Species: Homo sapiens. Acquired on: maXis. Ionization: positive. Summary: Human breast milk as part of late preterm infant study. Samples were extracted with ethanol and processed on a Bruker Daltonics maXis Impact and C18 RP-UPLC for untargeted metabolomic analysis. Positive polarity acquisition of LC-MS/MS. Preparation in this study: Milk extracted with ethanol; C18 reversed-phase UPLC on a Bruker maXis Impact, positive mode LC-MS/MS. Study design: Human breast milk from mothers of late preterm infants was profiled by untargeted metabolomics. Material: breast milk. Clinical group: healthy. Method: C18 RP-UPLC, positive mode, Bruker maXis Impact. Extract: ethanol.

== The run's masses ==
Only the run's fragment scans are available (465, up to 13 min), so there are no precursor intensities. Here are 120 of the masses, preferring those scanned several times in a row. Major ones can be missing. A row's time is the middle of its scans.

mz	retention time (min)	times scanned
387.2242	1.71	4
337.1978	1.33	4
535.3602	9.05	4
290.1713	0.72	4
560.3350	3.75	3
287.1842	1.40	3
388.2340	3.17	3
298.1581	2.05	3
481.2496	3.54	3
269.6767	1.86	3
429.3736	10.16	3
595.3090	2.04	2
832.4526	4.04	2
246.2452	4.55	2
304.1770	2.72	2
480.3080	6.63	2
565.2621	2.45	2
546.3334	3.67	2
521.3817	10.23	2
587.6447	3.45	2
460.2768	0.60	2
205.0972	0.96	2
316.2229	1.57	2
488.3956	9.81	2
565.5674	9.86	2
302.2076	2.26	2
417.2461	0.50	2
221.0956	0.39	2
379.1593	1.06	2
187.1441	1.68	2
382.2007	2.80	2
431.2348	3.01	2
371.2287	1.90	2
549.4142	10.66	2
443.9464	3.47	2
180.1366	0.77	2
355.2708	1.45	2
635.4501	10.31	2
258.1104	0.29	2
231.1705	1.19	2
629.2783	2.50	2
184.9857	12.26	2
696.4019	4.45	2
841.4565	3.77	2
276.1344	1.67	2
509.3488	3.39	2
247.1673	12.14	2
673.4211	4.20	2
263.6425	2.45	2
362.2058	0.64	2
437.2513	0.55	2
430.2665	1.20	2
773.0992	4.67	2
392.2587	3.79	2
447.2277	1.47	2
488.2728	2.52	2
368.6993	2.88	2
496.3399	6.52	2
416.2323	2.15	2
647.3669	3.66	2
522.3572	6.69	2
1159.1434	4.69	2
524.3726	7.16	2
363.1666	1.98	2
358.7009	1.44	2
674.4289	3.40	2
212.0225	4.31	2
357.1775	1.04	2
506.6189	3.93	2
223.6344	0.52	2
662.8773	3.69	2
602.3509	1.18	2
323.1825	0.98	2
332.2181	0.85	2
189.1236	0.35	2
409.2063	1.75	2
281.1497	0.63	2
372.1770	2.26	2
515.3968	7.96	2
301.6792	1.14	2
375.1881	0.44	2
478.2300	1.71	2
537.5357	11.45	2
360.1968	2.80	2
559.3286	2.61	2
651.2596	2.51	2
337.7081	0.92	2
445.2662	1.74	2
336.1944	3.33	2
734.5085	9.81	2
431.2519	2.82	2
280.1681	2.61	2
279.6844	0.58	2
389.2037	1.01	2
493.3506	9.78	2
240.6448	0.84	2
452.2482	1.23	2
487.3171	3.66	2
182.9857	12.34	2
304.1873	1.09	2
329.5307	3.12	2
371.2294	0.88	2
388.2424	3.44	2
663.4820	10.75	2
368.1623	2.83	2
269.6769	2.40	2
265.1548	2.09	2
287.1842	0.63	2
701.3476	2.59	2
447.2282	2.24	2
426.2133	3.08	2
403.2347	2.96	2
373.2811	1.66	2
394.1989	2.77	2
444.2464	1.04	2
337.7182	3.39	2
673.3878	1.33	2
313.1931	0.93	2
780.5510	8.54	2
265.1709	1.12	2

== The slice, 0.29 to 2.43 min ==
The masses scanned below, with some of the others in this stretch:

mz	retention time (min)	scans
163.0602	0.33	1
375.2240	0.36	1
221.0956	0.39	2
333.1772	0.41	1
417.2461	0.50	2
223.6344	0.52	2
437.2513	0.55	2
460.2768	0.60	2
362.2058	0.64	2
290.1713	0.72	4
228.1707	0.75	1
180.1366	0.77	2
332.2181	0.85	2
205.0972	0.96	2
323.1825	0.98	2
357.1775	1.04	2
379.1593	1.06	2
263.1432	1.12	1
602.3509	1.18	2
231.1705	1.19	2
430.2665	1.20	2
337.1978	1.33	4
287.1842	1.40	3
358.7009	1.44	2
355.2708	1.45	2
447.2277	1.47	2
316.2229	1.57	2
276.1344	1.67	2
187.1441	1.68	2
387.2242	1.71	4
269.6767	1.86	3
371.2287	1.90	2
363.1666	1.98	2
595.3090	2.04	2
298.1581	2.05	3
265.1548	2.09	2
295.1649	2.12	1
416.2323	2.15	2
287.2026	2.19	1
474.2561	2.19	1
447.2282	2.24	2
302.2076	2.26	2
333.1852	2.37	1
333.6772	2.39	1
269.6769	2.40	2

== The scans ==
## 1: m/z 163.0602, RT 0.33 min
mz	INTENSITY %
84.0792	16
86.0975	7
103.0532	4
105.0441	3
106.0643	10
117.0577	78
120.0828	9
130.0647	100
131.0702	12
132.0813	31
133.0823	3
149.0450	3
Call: Fragments with one fitting formula: 106.0643 C7H8N+. No confident formula. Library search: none.

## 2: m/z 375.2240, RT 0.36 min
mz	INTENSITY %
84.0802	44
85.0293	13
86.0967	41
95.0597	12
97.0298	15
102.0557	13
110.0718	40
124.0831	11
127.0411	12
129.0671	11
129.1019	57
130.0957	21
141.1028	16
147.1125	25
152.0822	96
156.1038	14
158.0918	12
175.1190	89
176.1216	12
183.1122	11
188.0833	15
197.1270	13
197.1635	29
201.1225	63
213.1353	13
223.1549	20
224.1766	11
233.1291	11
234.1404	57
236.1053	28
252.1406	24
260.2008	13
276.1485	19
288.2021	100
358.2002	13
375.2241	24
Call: Fragments with one fitting formula: 158.0918 C6H12N3O2+, 147.1125 C6H15N2O2+, 141.1028 C7H13N2O+, 102.0557 C4H8NO2+, 95.0597 C5H7N2+, 86.0967 C5H12N+, 85.0293 C4H5O2+, 84.0802 C5H10N+. Often a marker: 86.0967 (leucine or isoleucine immonium), 84.0802 (lysine or pipecolate immonium); isomers are possible. No confident formula. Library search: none.

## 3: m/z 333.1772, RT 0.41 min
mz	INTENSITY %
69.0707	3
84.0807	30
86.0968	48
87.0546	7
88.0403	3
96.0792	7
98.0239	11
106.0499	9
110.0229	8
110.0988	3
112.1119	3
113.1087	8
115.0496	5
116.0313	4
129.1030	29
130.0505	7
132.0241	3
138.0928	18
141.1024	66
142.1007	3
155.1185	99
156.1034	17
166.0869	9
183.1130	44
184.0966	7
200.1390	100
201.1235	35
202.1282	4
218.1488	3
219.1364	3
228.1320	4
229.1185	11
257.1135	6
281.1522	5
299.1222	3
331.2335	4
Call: Ion C13H25N4O6+, likely [M+H]+ of C13H24N4O6; structure open.
Chance of each structure for C13H24N4O6 [M+H]+:
Asn-Ile-Ser, CCC(C)C(NC(=O)C(N)CC(N)=O)C(=O)NC(CO)C(=O)O (15%)
Lys-Ala-Asp, CC(NC(=O)C(N)CCCCN)C(=O)NC(CC(=O)O)C(=O)O (10%)
Asn-Leu-Ser, CC(C)CC(NC(=O)C(N)CC(N)=O)C(=O)NC(CO)C(=O)O (7%)
Leu-Asn-Ser, CC(C)CC(N)C(=O)NC(CC(N)=O)C(=O)NC(CO)C(=O)O (5%)
CNCCCCC(NC(=O)CN)C(=O)NC(CC(=O)O)C(=O)O (in silico) (3%)
something else (60%)
Peaks:
m/z 257.1135 C11H17N2O5+
m/z 229.1185 C10H17N2O4+
m/z 201.1235 C9H17N2O3+
m/z 200.1390 C9H18N3O2+
m/z 184.0966 C9H14NO3+
m/z 183.1130 C9H15N2O2+
m/z 166.0869 C9H12NO2+
m/z 155.1185 C8H15N2O+
m/z 141.1024 C7H13N2O+
m/z 130.0505 C5H8NO3+
m/z 115.0496 C4H7N2O2+
m/z 110.0229 C5H4NO2+
m/z 106.0499 C3H8NO3+
m/z 98.0239 C4H4NO2+
m/z 87.0546 C3H7N2O+
m/z 86.0968 C5H12N+
m/z 84.0807 C5H10N+

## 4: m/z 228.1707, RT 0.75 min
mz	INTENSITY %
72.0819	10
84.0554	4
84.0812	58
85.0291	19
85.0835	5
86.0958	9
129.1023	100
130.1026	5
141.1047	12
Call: Ion formula probably C11H22N3O2+. The call may need more than this one scan.
Peaks:
m/z 86.0958 C5H12N+
m/z 85.0291 C4H5O2+
m/z 84.0812 C5H10N+

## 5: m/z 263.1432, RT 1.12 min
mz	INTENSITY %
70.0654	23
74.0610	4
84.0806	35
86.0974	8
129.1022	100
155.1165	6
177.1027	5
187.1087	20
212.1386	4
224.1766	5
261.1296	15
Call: Fragments with one fitting formula: 84.0806 C5H10N+, 70.0654 C4H8N+. Often a marker: 84.0806 (lysine or pipecolate immonium), 70.0654 (proline immonium); isomers are possible. Tentative formulas, best first: C11H23N2O3S+ 0.45. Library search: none.

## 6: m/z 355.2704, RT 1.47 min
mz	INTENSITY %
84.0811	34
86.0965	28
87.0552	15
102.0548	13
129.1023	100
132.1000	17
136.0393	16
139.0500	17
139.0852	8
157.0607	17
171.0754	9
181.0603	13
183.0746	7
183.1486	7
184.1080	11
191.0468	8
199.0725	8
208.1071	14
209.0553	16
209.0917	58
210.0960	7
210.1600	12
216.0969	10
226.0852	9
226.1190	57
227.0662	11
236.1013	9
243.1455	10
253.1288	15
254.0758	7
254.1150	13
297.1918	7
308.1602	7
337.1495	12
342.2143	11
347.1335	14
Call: Fragments with one fitting formula: 157.0607 C6H9N2O3+, 139.0500 C6H7N2O2+, 102.0548 C4H8NO2+, 87.0552 C3H7N2O+, 86.0965 C5H12N+, 84.0811 C5H10N+. Often a marker: 86.0965 (leucine or isoleucine immonium), 84.0811 (lysine or pipecolate immonium); isomers are possible. Tentative formulas, best first: C18H35N4O3+ 0.10. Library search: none.

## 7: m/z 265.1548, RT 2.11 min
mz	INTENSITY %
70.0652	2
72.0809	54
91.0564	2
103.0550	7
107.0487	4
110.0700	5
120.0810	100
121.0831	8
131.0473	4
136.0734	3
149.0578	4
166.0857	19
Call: Ion C14H21N2O3+, likely [M+H]+ of C14H20N2O3; structure open. Likely class: Carboxylic acids and derivatives.
Chance of each structure for C14H20N2O3 [M+H]+:
Valylphenylalanine, CC(C)C(N)C(=O)NC(Cc1ccccc1)C(=O)O (10%)
something else (90%)
Peaks:
m/z 166.0857 C9H12NO2+
m/z 120.0810 C8H10N+
m/z 103.0550 C8H7+
m/z 72.0809 C4H10N+

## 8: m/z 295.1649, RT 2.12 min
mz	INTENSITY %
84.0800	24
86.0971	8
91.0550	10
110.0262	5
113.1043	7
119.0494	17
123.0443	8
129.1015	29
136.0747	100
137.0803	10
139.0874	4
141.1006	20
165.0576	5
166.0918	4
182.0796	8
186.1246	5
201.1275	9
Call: Ion C15H23N2O4+, likely [M+H]+ of C15H22N2O4; structure open.

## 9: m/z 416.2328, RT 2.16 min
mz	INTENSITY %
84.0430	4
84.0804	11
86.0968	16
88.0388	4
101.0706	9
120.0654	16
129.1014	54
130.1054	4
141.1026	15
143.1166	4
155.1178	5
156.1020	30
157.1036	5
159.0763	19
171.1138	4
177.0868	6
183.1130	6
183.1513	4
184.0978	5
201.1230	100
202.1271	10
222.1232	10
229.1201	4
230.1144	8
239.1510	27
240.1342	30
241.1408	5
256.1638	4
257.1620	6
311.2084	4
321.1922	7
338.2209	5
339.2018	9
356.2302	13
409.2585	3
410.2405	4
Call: Fragments with one fitting formula: 159.0763 C6H11N2O3+, 141.1026 C7H13N2O+, 120.0654 C4H10NO3+, 101.0706 C4H9N2O+, 86.0968 C5H12N+, 84.0804 C5H10N+. Often a marker: 86.0968 (leucine or isoleucine immonium); isomers are possible. Tentative formulas, best first: C18H34N5O4S+ 0.11. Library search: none.

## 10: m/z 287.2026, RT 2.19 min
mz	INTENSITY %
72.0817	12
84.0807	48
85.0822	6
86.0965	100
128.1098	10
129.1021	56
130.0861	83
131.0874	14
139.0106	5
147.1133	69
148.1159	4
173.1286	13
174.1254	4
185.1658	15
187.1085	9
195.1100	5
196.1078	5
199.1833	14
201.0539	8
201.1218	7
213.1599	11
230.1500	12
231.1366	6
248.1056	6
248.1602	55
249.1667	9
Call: Fragments with one fitting formula: 86.0965 C5H12N+, 84.0807 C5H10N+, 72.0817 C4H10N+. Often a marker: 86.0965 (leucine or isoleucine immonium), 84.0807 (lysine or pipecolate immonium); isomers are possible. No confident formula. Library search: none.

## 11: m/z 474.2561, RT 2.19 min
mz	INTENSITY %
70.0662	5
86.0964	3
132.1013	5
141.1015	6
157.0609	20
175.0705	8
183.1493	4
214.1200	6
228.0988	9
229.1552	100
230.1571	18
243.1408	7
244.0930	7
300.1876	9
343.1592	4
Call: Ion C20H36N5O8+, likely [M+H]+ of C20H35N5O8; structure open.
Chance of each structure for C20H35N5O8 [M+H]+:
CC(C)CC(NC(=O)C1CCCN1C(=O)C(C)NC(=O)C(CO)NC(=O)C(N)CO)C(=O)O (in silico) (12%)
something else (88%)
Peaks:
m/z 300.1876 C9H26N5O6+
m/z 244.0930 C9H14N3O5+
m/z 229.1552 C11H21N2O3+
m/z 228.0988 C9H14N3O4+
m/z 183.1493 C10H19N2O+
m/z 175.0705 C6H11N2O4+
m/z 157.0609 C6H9N2O3+
m/z 141.1015 C7H13N2O+
m/z 132.1013 C6H14NO2+

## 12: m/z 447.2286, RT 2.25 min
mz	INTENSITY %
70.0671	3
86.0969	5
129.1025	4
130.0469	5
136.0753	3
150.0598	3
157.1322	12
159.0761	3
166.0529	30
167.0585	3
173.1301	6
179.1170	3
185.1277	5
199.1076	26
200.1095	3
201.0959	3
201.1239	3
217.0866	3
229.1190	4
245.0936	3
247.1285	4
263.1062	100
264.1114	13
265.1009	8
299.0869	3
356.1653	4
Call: Probably not a sample metabolite as such: magnesium adduct ion, MgC15H36N4O8Na+.

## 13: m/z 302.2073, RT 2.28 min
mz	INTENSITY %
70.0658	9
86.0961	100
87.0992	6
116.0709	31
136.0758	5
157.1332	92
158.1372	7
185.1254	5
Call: [M+H]+ of C14H27N3O4; a weak lead is Ala-Ile-Val, CCC(C)C(NC(=O)C(C)N)C(=O)NC(C(=O)O)C(C)C or something close to it.
Peaks:
m/z 157.1332 C8H17N2O+
m/z 136.0758 C8H10NO+
m/z 116.0709 C5H10NO2+
m/z 86.0961 C5H12N+
m/z 70.0658 C4H8N+

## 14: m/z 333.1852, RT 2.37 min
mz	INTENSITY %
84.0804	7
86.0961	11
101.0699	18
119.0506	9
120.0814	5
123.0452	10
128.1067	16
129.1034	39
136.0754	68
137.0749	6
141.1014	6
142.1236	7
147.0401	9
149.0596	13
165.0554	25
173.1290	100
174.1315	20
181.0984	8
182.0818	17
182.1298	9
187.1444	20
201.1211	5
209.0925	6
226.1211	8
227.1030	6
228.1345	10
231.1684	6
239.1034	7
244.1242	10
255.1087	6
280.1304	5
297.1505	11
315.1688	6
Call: Fragments with one fitting formula: 120.0814 C8H10N+, 86.0961 C5H12N+, 84.0804 C5H10N+. No confident formula. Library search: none.

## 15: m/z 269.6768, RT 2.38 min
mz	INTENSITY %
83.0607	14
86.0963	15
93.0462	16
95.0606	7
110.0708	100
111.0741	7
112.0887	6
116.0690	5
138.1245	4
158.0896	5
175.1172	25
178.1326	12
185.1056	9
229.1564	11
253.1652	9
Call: No confident formula. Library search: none.

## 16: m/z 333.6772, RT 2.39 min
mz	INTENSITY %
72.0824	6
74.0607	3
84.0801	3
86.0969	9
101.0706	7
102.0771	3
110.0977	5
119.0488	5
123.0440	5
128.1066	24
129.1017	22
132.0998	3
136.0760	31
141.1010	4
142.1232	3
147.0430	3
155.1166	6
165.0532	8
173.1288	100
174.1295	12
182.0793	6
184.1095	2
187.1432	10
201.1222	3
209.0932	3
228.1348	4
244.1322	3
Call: Fragments with one fitting formula: 101.0706 C4H9N2O+, 86.0969 C5H12N+. No confident formula. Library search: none.

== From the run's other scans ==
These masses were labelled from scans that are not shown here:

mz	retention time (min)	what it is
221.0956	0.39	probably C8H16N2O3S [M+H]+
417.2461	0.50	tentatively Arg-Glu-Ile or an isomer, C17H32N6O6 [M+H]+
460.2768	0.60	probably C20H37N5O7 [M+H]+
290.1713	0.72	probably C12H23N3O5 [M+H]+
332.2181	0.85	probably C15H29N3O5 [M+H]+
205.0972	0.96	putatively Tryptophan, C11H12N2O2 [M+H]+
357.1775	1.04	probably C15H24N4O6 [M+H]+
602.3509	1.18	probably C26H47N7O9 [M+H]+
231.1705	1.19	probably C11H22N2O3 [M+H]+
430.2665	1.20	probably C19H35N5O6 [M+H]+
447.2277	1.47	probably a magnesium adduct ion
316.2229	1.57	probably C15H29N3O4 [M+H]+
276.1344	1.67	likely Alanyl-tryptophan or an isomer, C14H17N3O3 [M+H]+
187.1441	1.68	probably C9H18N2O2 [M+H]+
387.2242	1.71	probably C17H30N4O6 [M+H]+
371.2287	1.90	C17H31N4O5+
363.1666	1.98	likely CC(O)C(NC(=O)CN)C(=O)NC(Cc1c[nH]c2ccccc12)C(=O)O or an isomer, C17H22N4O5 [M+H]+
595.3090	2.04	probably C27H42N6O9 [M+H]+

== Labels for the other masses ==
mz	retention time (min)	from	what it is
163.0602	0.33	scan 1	unknown
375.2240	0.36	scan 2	unknown
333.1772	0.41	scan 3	probably C13H24N4O6 [M+H]+
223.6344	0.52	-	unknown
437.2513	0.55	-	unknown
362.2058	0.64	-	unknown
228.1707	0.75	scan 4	tentatively C11H22N3O2+
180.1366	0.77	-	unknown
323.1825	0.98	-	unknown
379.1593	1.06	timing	probably [M+Na]+ of the molecule that gives 357.1775 (C15H24N4O6)
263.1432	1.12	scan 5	unknown
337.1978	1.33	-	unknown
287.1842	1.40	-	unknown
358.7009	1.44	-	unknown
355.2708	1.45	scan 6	unknown
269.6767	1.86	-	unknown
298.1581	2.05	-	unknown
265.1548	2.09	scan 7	probably C14H20N2O3 [M+H]+
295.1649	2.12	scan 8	probably C15H22N2O4 [M+H]+
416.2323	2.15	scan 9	unknown
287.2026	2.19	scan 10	unknown
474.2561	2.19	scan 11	probably C20H35N5O8 [M+H]+
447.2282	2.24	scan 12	probably a magnesium adduct ion
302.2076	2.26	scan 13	tentatively Ala-Ile-Val or an isomer, C14H27N3O4 [M+H]+
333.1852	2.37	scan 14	unknown
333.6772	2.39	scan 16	unknown
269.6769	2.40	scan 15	unknown

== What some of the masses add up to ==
- At 1.04 min, 2 masses probably come from one molecule, C15H24N4O6: 357.1775 [M+H]+ and 379.1593 [M+Na]+.